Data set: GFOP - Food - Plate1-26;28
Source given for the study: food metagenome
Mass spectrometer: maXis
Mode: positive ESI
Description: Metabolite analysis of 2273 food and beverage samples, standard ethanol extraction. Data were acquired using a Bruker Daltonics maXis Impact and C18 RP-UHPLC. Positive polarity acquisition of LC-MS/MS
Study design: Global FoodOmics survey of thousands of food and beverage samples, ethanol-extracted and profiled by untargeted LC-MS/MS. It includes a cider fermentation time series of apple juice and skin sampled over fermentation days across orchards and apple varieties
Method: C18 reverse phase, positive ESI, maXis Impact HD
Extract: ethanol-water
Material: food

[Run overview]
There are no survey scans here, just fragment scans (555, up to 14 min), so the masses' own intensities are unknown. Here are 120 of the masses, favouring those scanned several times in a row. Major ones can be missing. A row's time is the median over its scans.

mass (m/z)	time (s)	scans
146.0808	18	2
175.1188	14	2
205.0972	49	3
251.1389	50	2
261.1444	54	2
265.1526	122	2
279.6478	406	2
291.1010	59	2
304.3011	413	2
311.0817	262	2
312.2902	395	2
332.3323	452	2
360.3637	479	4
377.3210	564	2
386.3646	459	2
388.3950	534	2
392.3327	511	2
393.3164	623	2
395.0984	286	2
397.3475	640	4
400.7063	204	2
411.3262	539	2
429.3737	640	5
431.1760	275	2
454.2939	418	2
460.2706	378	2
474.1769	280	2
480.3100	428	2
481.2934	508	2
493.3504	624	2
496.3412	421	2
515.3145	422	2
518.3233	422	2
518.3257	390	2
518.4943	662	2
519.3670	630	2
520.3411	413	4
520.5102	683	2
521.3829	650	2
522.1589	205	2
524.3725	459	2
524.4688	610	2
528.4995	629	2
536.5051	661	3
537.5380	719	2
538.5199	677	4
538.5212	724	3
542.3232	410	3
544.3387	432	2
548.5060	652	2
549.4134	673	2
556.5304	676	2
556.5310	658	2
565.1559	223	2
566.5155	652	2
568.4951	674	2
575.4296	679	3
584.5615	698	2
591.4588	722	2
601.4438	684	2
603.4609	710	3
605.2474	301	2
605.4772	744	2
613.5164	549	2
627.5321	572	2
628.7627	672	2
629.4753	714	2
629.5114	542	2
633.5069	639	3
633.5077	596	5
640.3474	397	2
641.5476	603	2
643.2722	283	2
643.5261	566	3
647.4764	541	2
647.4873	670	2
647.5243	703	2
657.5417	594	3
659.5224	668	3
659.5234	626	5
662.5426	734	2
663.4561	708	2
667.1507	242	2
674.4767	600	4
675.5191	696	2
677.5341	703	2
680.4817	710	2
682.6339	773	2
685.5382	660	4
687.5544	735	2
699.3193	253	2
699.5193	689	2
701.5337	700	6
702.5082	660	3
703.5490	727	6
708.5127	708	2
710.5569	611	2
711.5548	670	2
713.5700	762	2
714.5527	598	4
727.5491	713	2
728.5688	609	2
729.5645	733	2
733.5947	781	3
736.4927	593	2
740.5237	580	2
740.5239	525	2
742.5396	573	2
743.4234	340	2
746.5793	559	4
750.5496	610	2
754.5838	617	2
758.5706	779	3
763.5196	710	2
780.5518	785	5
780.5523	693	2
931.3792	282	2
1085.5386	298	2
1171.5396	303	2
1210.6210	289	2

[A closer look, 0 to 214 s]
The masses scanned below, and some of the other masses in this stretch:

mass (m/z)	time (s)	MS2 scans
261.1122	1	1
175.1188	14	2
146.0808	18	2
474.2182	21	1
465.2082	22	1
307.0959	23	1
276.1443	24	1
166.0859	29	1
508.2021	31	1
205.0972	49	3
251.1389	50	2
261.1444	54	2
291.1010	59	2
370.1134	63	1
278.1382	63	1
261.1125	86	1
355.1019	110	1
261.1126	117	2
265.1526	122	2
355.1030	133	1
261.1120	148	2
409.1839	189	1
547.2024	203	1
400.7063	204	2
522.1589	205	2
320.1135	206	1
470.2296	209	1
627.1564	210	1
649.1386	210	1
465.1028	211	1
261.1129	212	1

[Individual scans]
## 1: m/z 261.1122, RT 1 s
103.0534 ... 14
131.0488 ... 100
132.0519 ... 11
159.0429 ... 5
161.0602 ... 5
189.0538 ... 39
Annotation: Level 2: Isomeranzin | C15H16O4 | [M+H]+ | COc1ccc2ccc(=O)oc2c1CC(=O)C(C)C. Class: Coumarins and derivatives.
Assigned peaks:
  103.0534 = C8H7+
  131.0488 = C9H7O+
  159.0429 = C10H7O2+
  161.0602 = C10H9O2+
  189.0538 = C11H9O3+ (C4H8O lost)

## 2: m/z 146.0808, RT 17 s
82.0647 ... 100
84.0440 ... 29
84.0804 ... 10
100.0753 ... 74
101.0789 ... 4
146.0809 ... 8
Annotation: Ion C6H12NO3+, likely [M+H]+ of C6H11NO3; structure open. Confidence 0.98. Likely class: Carboxylic acids and derivatives.
Ranked candidates for C6H11NO3 [M+H]+:
  30% CN1CC(O)CC1C(=O)O
  9% O=C(O)C1CCC(O)CN1
  61% not listed
Assigned peaks:
  82.0647 = C5H8N+ (CH2O2 + H2O lost)
  84.0440 = C4H6NO+ (C2H6O2 lost)
  84.0804 = C5H10N+ (CH2O3 lost)
  100.0753 = C5H10NO+ (CH2O2 lost)
  146.0809 = precursor

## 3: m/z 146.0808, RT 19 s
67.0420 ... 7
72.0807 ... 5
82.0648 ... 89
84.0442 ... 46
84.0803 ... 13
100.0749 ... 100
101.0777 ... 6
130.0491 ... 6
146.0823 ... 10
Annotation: Ion C6H12NO3+, likely [M+H]+ of C6H11NO3; structure open. Confidence 0.97. Likely class: Carboxylic acids and derivatives.
Ranked candidates for C6H11NO3 [M+H]+:
  30% CN1CC(O)CC1C(=O)O
  9% O=C(O)C1CCC(O)CN1
  61% not listed
Assigned peaks:
  72.0807 = C4H10N+ (C2H2O3 lost)
  82.0648 = C5H8N+ (CH2O2 + H2O lost)
  84.0442 = C4H6NO+ (C2H6O2 lost)
  84.0803 = C5H10N+ (CH2O3 lost)
  100.0749 = C5H10NO+ (CH2O2 lost)
  130.0491 = C5H8NO3+ (CH4 lost)
  146.0823 = precursor

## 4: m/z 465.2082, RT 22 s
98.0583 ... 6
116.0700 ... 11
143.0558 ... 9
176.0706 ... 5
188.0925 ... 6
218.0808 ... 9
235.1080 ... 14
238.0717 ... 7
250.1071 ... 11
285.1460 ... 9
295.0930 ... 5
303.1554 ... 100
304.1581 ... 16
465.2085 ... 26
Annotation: Ion C19H33N2O11+, likely [M+H]+ of C19H32N2O11; structure open. Confidence 0.89.
Ranked candidates for C19H32N2O11 [M+H]+:
  38% COC1=C(NC(CCC(N)=O)COC2OC(CO)C(O)C(O)C2O)CC(O)(CO)CC1=O
  18% COC1=C(NC(CCC(N)=O)COC2C(CO)OC(O)C(O)C2O)CC(O)(CO)CC1=O
  3% COC1=C(NC(CO)CCC(N)=O)CC(CO)(OC2C(CO)OC(O)C(O)C2O)CC1=O
  41% not listed
Assigned peaks:
  116.0700 = C5H10NO2+
  176.0706 = C10H10NO2+
  188.0925 = C8H14NO4+
  218.0808 = C12H12NO3+
  235.1080 = C12H15N2O3+
  238.0717 = C11H12NO5+
  250.1071 = C13H16NO4+
  285.1460 = C13H21N2O5+
  303.1554 = C13H23N2O6+
  465.2085 = precursor

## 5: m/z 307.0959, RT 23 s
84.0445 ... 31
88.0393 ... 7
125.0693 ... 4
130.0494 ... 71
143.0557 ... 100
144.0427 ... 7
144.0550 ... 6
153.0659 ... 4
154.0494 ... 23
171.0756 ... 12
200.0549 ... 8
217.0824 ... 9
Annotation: The ion is C11H19N2O6S+. Confidence 0.99. Likely class: Carboxylic acids and derivatives.
Ranked candidates for C11H18N2O6S [M+H]+:
  24% Glutamyl-S-(C3H5)-Cysteine sulfoxide, CC=C[S+]([O-])CC(NC(=O)CCC(N)C(=O)O)C(=O)O
  76% not listed
Assigned peaks:
  84.0445 = C4H6NO+
  88.0393 = C3H6NO2+
  130.0494 = C5H8NO3+
  153.0659 = C7H9N2O2+
  154.0494 = C7H8NO3+
  171.0756 = C7H11N2O3+
  200.0549 = C8H10NO5+
  217.0824 = C8H13N2O5+ (C3H6OS lost)

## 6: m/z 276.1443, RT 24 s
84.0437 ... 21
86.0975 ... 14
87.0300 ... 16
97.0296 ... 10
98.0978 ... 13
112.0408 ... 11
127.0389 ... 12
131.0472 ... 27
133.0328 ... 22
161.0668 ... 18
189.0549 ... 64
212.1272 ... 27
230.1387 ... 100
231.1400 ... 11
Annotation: The ion is C12H22NO6+. This ion alone may not settle the call.

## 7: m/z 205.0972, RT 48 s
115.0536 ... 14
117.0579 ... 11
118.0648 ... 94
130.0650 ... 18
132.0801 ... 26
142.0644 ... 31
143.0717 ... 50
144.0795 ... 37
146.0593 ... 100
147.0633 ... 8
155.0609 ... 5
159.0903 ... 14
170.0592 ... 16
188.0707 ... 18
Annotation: Neutral formula C11H12N2O2 ([M+H]+); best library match Tryptophan, SMILES NC(Cc1c[nH]c2ccccc12)C(=O)O. Belongs to Indoles and derivatives.
Assigned peaks:
  115.0536 = C9H7+ (C2H6N2O2 lost)
  117.0579 = C8H7N+•
  118.0648 = C8H8N+ (*c1c[nH]c2ccccc12)
  130.0650 = C9H8N+ indolylmethyl (quinolinium)
  132.0801 = C9H10N+ (*Cc1c[nH]c2ccccc12)
  142.0644 = C10H8N+ (CH5NO2 lost)
  146.0593 = C9H8NO+ (C2H5NO lost)
  170.0592 = C11H8NO+ (H2O + NH3 lost)
  188.0707 = C11H10NO2+ (NH3 lost)

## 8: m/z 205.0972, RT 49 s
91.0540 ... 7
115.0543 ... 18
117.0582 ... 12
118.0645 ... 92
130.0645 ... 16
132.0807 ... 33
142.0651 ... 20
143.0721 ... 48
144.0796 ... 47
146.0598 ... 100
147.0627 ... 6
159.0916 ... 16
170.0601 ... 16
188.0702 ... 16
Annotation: Level 2: Tryptophan | C11H12N2O2 | [M+H]+ | NC(Cc1c[nH]c2ccccc12)C(=O)O. Compound class: Indoles and derivatives.
Assigned peaks:
  91.0540 = C7H7+
  115.0543 = C9H7+ (C2H6N2O2 lost)
  117.0582 = C8H7N+•
  118.0645 = C8H8N+ (*c1c[nH]c2ccccc12)
  130.0645 = C9H8N+ indolylmethyl (quinolinium)
  132.0807 = C9H10N+ (*Cc1c[nH]c2ccccc12)
  142.0651 = C10H8N+ (CH5NO2 lost)
  143.0721 = C10H9N+•
  144.0796 = C10H10N+ (CH3NO2 lost)
  146.0598 = C9H8NO+ (C2H5NO lost)
  159.0916 = C10H11N2+ tryptophan immonium
  170.0601 = C11H8NO+ (H2O + NH3 lost)
  188.0702 = C11H10NO2+ (NH3 lost)

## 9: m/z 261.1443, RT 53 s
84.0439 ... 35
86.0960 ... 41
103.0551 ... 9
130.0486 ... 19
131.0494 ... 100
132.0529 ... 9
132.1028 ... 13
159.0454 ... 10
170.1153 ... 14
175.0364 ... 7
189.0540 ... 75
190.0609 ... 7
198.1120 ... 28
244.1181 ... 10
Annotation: Ion C11H21N2O5+, likely [M+H]+ of C11H20N2O5; structure open. Confidence 0.99. Likely class: Carboxylic acids and derivatives.
Ranked candidates for C11H20N2O5 [M+H]+:
  8% gamma-Glutamylleucine, CC(C)CC(NC(=O)CCC(N)C(=O)O)C(=O)O
  7% gamma-Glu-Ile, CCC(C)C(NC(=O)CCC(N)C(=O)O)C(=O)O
  4% 2-[[(4S)-4-amino-4-carboxybutanoyl]amino]hexanoic acid, CCCCC(NC(=O)CCC(N)C(=O)O)C(=O)O
  81% not listed
Assigned peaks:
  84.0439 = C4H6NO+
  86.0960 = C5H12N+
  103.0551 = C8H7+
  131.0494 = C9H7O+
  132.1028 = C6H14NO2+
  198.1120 = C10H16NO3+ (CH5NO2 lost)
  244.1181 = C11H18NO5+ (NH3 lost)

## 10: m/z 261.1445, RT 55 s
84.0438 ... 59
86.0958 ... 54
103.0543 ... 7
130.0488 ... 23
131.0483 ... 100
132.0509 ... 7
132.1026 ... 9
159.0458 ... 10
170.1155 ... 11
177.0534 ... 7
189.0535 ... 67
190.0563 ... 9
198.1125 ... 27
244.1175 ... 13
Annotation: Ion C11H21N2O5+, likely [M+H]+ of C11H20N2O5; structure open. Confidence 0.99. Likely class: Carboxylic acids and derivatives.
Ranked candidates for C11H20N2O5 [M+H]+:
  8% gamma-Glutamylleucine, CC(C)CC(NC(=O)CCC(N)C(=O)O)C(=O)O
  7% gamma-Glu-Ile, CCC(C)C(NC(=O)CCC(N)C(=O)O)C(=O)O
  4% 2-[[(4S)-4-amino-4-carboxybutanoyl]amino]hexanoic acid, CCCCC(NC(=O)CCC(N)C(=O)O)C(=O)O
  81% not listed
Assigned peaks:
  84.0438 = C4H6NO+
  86.0958 = C5H12N+
  103.0543 = C8H7+
  130.0488 = C5H8NO3+
  131.0483 = C9H7O+
  132.1026 = C6H14NO2+
  198.1125 = C10H16NO3+ (CH5NO2 lost)
  244.1175 = C11H18NO5+ (NH3 lost)

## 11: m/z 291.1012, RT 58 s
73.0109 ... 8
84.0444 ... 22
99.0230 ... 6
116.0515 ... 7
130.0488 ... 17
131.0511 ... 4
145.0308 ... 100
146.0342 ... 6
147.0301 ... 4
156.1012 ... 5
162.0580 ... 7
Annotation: [M+H]+ of C11H18N2O5S; best candidate, uncertain: CC=CSCC(NC(=O)CCC(N)C(=O)O)C(=O)O. Confidence 0.64. Likely class: Carboxylic acids and derivatives.
Ranked candidates for C11H18N2O5S [M+H]+:
  64% CC=CSCC(NC(=O)CCC(N)C(=O)O)C(=O)O
  36% not listed
Assigned peaks:
  73.0109 = C3H5S+
  84.0444 = C4H6NO+
  130.0488 = C5H8NO3+
  145.0308 = C6H9O2S+
  156.1012 = C8H14NO2+
  162.0580 = C6H12NO2S+

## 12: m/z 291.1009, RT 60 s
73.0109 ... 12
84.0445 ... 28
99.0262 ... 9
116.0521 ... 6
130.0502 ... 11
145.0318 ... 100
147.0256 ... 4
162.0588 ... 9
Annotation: [M+H]+ of C11H18N2O5S; best candidate, uncertain: CC=CSCC(NC(=O)CCC(N)C(=O)O)C(=O)O. Confidence 0.65. Likely class: Carboxylic acids and derivatives.
Ranked candidates for C11H18N2O5S [M+H]+:
  65% CC=CSCC(NC(=O)CCC(N)C(=O)O)C(=O)O
  35% not listed
Assigned peaks:
  73.0109 = C3H5S+
  84.0445 = C4H6NO+
  99.0262 = C5H7S+
  116.0521 = C5H10NS+
  130.0502 = C5H8NO3+
  145.0318 = C6H9O2S+
  147.0256 = C9H7S+
  162.0588 = C6H12NO2S+

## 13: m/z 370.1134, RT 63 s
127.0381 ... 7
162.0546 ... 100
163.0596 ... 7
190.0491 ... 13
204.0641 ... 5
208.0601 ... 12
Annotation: Ion C16H20NO9+, likely [M+H]+ of C16H19NO9; structure open. Confidence 0.96.
Assigned peaks:
  127.0381 = C6H7O3+
  162.0546 = C9H8NO2+
  190.0491 = C10H8NO3+
  204.0641 = C11H10NO3+
  208.0601 = C10H10NO4+

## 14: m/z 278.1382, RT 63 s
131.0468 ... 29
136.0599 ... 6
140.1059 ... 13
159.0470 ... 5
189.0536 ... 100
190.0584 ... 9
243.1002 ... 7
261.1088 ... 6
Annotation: Ion C15H20NO4+, likely [M+NH4]+ of C15H16O4; structure open. Confidence 0.98. Likely class: Coumarins and derivatives.
Ranked candidates for C15H16O4 [M+NH4]+:
  14% Isomeranzin, COc1ccc2ccc(=O)oc2c1CC(=O)C(C)C
  7% Meranzin, COc1ccc2ccc(=O)oc2c1CC1OC1(C)C
  79% not listed
Assigned peaks:
  189.0536 = C11H9O3+ (C4H11NO lost)
  243.1002 = C15H15O3+ (H2O + NH3 lost)

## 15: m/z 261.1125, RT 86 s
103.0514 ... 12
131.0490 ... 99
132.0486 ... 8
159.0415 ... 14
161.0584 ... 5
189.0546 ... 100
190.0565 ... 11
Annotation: Ion C15H17O4+, likely [M+H]+ of C15H16O4; structure open. Confidence 0.74. Likely class: Coumarins and derivatives.
Ranked candidates:
  13% Meranzin, COc1ccc2ccc(=O)oc2c1CC(O)C(C)(C)O as [M+H-H2O]+
  9% Isomeranzin, COc1ccc2ccc(=O)oc2c1CC(=O)C(C)C as [M+H]+
  8% Meranzin, COc1ccc2ccc(=O)oc2c1CC1OC1(C)C as [M+H]+
  70% not listed
Assigned peaks:
  131.0490 = C9H7O+
  189.0546 = C11H9O3+ (C4H8O lost)

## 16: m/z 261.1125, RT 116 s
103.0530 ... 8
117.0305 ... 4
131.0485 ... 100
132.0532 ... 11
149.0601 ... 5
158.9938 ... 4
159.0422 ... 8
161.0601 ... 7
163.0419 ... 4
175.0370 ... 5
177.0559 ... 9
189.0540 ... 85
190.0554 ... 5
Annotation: Ion C15H17O4+, likely [M+H]+ of C15H16O4; structure open. Confidence 0.73. Likely class: Coumarins and derivatives.
Ranked candidates:
  13% Meranzin, COc1ccc2ccc(=O)oc2c1CC(O)C(C)(C)O as [M+H-H2O]+
  9% Isomeranzin, COc1ccc2ccc(=O)oc2c1CC(=O)C(C)C as [M+H]+
  8% Meranzin, COc1ccc2ccc(=O)oc2c1CC1OC1(C)C as [M+H]+
  70% not listed
Assigned peaks:
  103.0530 = C8H7+
  131.0485 = C9H7O+
  149.0601 = C9H9O2+
  161.0601 = C10H9O2+
  189.0540 = C11H9O3+ (C4H8O lost)

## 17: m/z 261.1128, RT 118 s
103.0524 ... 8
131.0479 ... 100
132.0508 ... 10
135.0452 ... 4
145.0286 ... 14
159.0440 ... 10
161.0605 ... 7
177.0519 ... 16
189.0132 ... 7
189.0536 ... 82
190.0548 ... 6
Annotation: The ion is C15H17O4+. Confidence 1.00. Likely class: Coumarins and derivatives.
Assigned peaks:
  131.0479 = C9H7O+
  145.0286 = C9H5O2+
  159.0440 = C10H7O2+
  161.0605 = C10H9O2+
  189.0536 = C11H9O3+ (C4H8O lost)

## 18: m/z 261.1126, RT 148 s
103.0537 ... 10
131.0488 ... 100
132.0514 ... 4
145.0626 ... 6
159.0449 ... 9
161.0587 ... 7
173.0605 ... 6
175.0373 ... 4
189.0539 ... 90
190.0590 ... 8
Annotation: Ion C15H17O4+, likely [M+H]+ of C15H16O4; structure open. Confidence 0.74. Likely class: Coumarins and derivatives.
Ranked candidates:
  13% Meranzin, COc1ccc2ccc(=O)oc2c1CC(O)C(C)(C)O as [M+H-H2O]+
  9% Isomeranzin, COc1ccc2ccc(=O)oc2c1CC(=O)C(C)C as [M+H]+
  8% Meranzin, COc1ccc2ccc(=O)oc2c1CC1OC1(C)C as [M+H]+
  70% not listed
Assigned peaks:
  103.0537 = C8H7+
  131.0488 = C9H7O+
  159.0449 = C10H7O2+
  161.0587 = C10H9O2+
  173.0605 = C11H9O2+ (C4H8O2 lost)
  189.0539 = C11H9O3+ (C4H8O lost)

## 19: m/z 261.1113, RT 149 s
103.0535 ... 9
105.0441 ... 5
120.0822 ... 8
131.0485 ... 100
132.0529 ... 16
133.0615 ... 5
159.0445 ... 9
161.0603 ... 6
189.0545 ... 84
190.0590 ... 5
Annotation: Ion C15H17O4+, likely [M+H]+ of C15H16O4; structure open. Confidence 0.74. Likely class: Coumarins and derivatives.
Ranked candidates:
  13% Meranzin, COc1ccc2ccc(=O)oc2c1CC(O)C(C)(C)O as [M+H-H2O]+
  9% Isomeranzin, COc1ccc2ccc(=O)oc2c1CC(=O)C(C)C as [M+H]+
  8% Meranzin, COc1ccc2ccc(=O)oc2c1CC1OC1(C)C as [M+H]+
  70% not listed
Assigned peaks:
  103.0535 = C8H7+
  131.0485 = C9H7O+
  159.0445 = C10H7O2+
  161.0603 = C10H9O2+
  189.0545 = C11H9O3+ (C4H8O lost)

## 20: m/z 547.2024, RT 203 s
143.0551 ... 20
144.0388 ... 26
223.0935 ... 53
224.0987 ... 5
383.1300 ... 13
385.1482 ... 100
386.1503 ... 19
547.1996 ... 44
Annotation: Ion C22H36NaO14+, likely [M+Na]+ of C22H36O14; structure open. Confidence 0.96.
Assigned peaks:
  223.0935 = C10H16NaO4+
  383.1300 = C16H24NaO9+
  547.1996 = precursor

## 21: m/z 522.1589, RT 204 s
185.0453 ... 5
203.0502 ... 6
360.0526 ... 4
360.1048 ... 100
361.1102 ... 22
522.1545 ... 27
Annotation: Ion C22H29NNaO12+, likely [M+Na]+ of C22H29NO12; structure open. Confidence 0.95. Likely class: Indoles and derivatives.
Ranked candidates for C22H29NO12 [M+Na]+:
  8% O=C(Cc1c[nH]c2ccccc12)OC1C(O)C(O)C(O)C(OC2OC(CO)C(O)C(O)C2O)C1O
  5% O=C(Cc1c[nH]c2ccccc12)OC1C(OC2(CO)OC(CO)C(O)C2O)OC(CO)C(O)C1O (in silico)
  5% O=C(Cc1c[nH]c2ccccc12)OCC1OC(OC2(CO)OC(CO)C(O)C2O)C(O)C(O)C1O
  82% not listed
Assigned peaks:
  185.0453 = C8H9O5+
  360.0526 = C11H15NNaO11+
  360.1048 = C16H19NNaO7+
  522.1545 = precursor

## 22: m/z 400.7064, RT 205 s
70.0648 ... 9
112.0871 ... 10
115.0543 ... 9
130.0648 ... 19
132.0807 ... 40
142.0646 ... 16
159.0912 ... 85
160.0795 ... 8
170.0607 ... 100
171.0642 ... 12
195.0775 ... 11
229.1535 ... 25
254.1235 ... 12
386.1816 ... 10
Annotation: By mass alone: 159.0912 C10H11N2+, 142.0646 C10H8N+, 132.0807 C9H10N+, 130.0648 C9H8N+, 115.0543 C9H7+, 70.0648 C4H8N+. Often a marker: 159.0912 (tryptophan immonium), 130.0648 (indole methylene); isomers are possible.

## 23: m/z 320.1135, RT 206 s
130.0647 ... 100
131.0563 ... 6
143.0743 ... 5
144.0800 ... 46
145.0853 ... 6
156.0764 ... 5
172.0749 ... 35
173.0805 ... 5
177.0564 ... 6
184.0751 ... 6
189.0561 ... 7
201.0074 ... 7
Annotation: The ion is C16H18NO6+. Confidence 0.96.
Assigned peaks:
  130.0647 = C9H8N+
  144.0800 = C10H10N+
  172.0749 = C11H10NO+
  184.0751 = C12H10NO+

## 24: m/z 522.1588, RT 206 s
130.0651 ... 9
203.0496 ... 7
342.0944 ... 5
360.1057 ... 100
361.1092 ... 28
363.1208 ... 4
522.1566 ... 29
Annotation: Ion C22H29NNaO12+, likely [M+Na]+ of C22H29NO12; structure open. Confidence 0.96. Likely class: Indoles and derivatives.
Ranked candidates for C22H29NO12 [M+Na]+:
  8% O=C(Cc1c[nH]c2ccccc12)OC1C(O)C(O)C(O)C(OC2OC(CO)C(O)C(O)C2O)C1O
  5% O=C(Cc1c[nH]c2ccccc12)OC1C(OC2(CO)OC(CO)C(O)C2O)OC(CO)C(O)C1O (in silico)
  5% O=C(Cc1c[nH]c2ccccc12)OCC1OC(OC2(CO)OC(CO)C(O)C2O)C(O)C(O)C1O
  82% not listed
Assigned peaks:
  130.0651 = C9H8N+
  342.0944 = C16H17NNaO6+
  360.1057 = C16H19NNaO7+
  522.1566 = precursor

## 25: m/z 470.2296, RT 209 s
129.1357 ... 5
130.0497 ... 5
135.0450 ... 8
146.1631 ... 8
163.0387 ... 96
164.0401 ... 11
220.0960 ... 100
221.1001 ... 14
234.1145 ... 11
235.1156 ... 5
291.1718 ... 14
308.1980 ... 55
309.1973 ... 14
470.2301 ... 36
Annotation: [M+H]+, C25H31N3O6, O=C(C=Cc1ccc(O)c(O)c1)NCCCCNCCCNC(=O)C=Cc1ccc(O)c(O)c1, Di-caffeoyl-spermidine [level 2].
Assigned peaks:
  163.0387 = C9H7O3+ caffeoyl acylium
  220.0960 = C12H14NO3+ (*CCCNC(=O)C=Cc1ccc(O)c(O)c1)
  234.1145 = C16H14N2+•
  291.1718 = C16H23N2O3+
  309.1973 = C20H25N2O+
  470.2301 = precursor

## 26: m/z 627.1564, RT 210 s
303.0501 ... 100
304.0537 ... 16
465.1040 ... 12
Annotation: The ion is C27H31O17+. Confidence 0.99. Likely class: Flavonoids.
Ranked candidates:
  18% Delphinidin 3,5-diglucoside, OCC1OC(Oc2cc3c(OC4OC(CO)C(O)C(O)C4O)cc(O)cc3[o+]c2-c2cc(O)c(O)c(O)c2)C(O)C(O)C1O as [M]+
  8% q-Gal-glu, O=c1c(OC2OC(CO)C(O)C(O)C2O)c(-c2ccc(O)c(O)c2)oc2cc(OC3OC(CO)C(O)C(O)C3O)cc(O)c12 as [M+H]+
  74% not listed
Assigned peaks:
  303.0501 = C15H11O7+
  465.1040 = C21H21O12+

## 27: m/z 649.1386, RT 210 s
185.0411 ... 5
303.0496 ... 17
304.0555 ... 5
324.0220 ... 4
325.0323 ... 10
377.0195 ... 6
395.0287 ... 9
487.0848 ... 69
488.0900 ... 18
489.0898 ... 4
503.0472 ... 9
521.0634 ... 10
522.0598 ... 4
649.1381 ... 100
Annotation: Tentatively q-Gal-glu, O=c1c(OC2OC(CO)C(O)C(O)C2O)c(-c2ccc(O)c(O)c2)oc2cc(OC3OC(CO)C(O)C(O)C3O)cc(O)c12 or a related isomer (C27H30O17, [M+Na]+). Confidence 0.52. Likely class: Flavonoids.
Ranked candidates for C27H30O17 [M+Na]+:
  10% q-Gal-glu, O=c1c(OC2OC(CO)C(O)C(O)C2O)c(-c2ccc(O)c(O)c2)oc2cc(OC3OC(CO)C(O)C(O)C3O)cc(O)c12
  90% not listed
Assigned peaks:
  185.0411 = C6H10NaO5+
  303.0496 = C15H11O7+
  325.0323 = C15H10NaO7+
  487.0848 = C21H20NaO12+
  649.1381 = precursor

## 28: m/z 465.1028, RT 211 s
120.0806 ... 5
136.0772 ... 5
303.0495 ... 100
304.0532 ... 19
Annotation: The ion is C21H21O12+. Confidence 1.00.
Assigned peaks:
  303.0495 = C15H11O7+

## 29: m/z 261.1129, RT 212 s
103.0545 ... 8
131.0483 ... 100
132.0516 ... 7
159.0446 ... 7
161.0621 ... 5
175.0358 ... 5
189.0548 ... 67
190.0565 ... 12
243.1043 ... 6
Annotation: Ion C15H17O4+, likely [M+H]+ of C15H16O4; structure open. Confidence 0.74. Likely class: Coumarins and derivatives.
Ranked candidates:
  13% Meranzin, COc1ccc2ccc(=O)oc2c1CC(O)C(C)(C)O as [M+H-H2O]+
  9% Isomeranzin, COc1ccc2ccc(=O)oc2c1CC(=O)C(C)C as [M+H]+
  8% Meranzin, COc1ccc2ccc(=O)oc2c1CC1OC1(C)C as [M+H]+
  70% not listed
Assigned peaks:
  103.0545 = C8H7+
  131.0483 = C9H7O+
  159.0446 = C10H7O2+
  189.0548 = C11H9O3+ (C4H8O lost)

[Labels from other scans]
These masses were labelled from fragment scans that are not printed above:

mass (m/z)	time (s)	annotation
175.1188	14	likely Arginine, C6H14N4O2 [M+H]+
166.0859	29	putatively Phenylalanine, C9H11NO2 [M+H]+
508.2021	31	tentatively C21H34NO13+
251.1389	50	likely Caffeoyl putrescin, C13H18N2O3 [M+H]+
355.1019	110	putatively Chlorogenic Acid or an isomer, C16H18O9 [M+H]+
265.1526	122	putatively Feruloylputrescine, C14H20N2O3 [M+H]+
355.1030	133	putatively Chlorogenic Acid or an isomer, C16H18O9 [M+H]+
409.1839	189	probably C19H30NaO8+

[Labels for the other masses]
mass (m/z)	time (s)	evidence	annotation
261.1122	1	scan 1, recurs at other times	putatively Isomeranzin, C15H16O4 [M+H]+ (perhaps background, or a peak's tail)
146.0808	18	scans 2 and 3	probably C6H11NO3 [M+H]+
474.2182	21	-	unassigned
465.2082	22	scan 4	probably C19H32N2O11 [M+H]+
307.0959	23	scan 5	C11H19N2O6S+
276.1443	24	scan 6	probably C12H22NO6+
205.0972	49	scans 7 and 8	putatively Tryptophan, C11H12N2O2 [M+H]+
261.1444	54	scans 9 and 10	probably C11H20N2O5 [M+H]+
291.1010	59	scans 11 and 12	tentatively CC=CSCC(NC(=O)CCC(N)C(=O)O)C(=O)O, C11H18N2O5S [M+H]+
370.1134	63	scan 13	probably C16H19NO9 [M+H]+
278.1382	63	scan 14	probably C15H16O4 [M+NH4]+
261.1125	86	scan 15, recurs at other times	probably C15H16O4 [M+H]+ (perhaps background, or a peak's tail)
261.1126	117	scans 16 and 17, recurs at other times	probably C15H16O4 [M+H]+ (perhaps background, or a peak's tail)
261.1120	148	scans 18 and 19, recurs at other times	probably C15H16O4 [M+H]+ (perhaps background, or a peak's tail)
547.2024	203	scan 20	probably C22H36O14 [M+Na]+
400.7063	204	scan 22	unassigned
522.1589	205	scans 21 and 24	probably C22H29NO12 [M+Na]+
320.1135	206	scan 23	C16H18NO6+
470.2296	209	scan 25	putatively Di-caffeoyl-spermidine, C25H31N3O6 [M+H]+
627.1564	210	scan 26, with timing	probably [M+H]+ of the molecule that gives 649.1386 (tentatively q-Gal-glu or an isomer)
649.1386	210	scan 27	tentatively q-Gal-glu or an isomer, C27H30O17 [M+Na]+
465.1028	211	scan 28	C21H21O12+
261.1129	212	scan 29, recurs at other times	probably C15H16O4 [M+H]+ (perhaps background, or a peak's tail)

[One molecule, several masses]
- At 210 s, 2 masses probably come from one molecule, tentatively q-Gal-glu or an isomer (C27H30O17): 649.1386 [M+Na]+ and 627.1564 [M+H]+.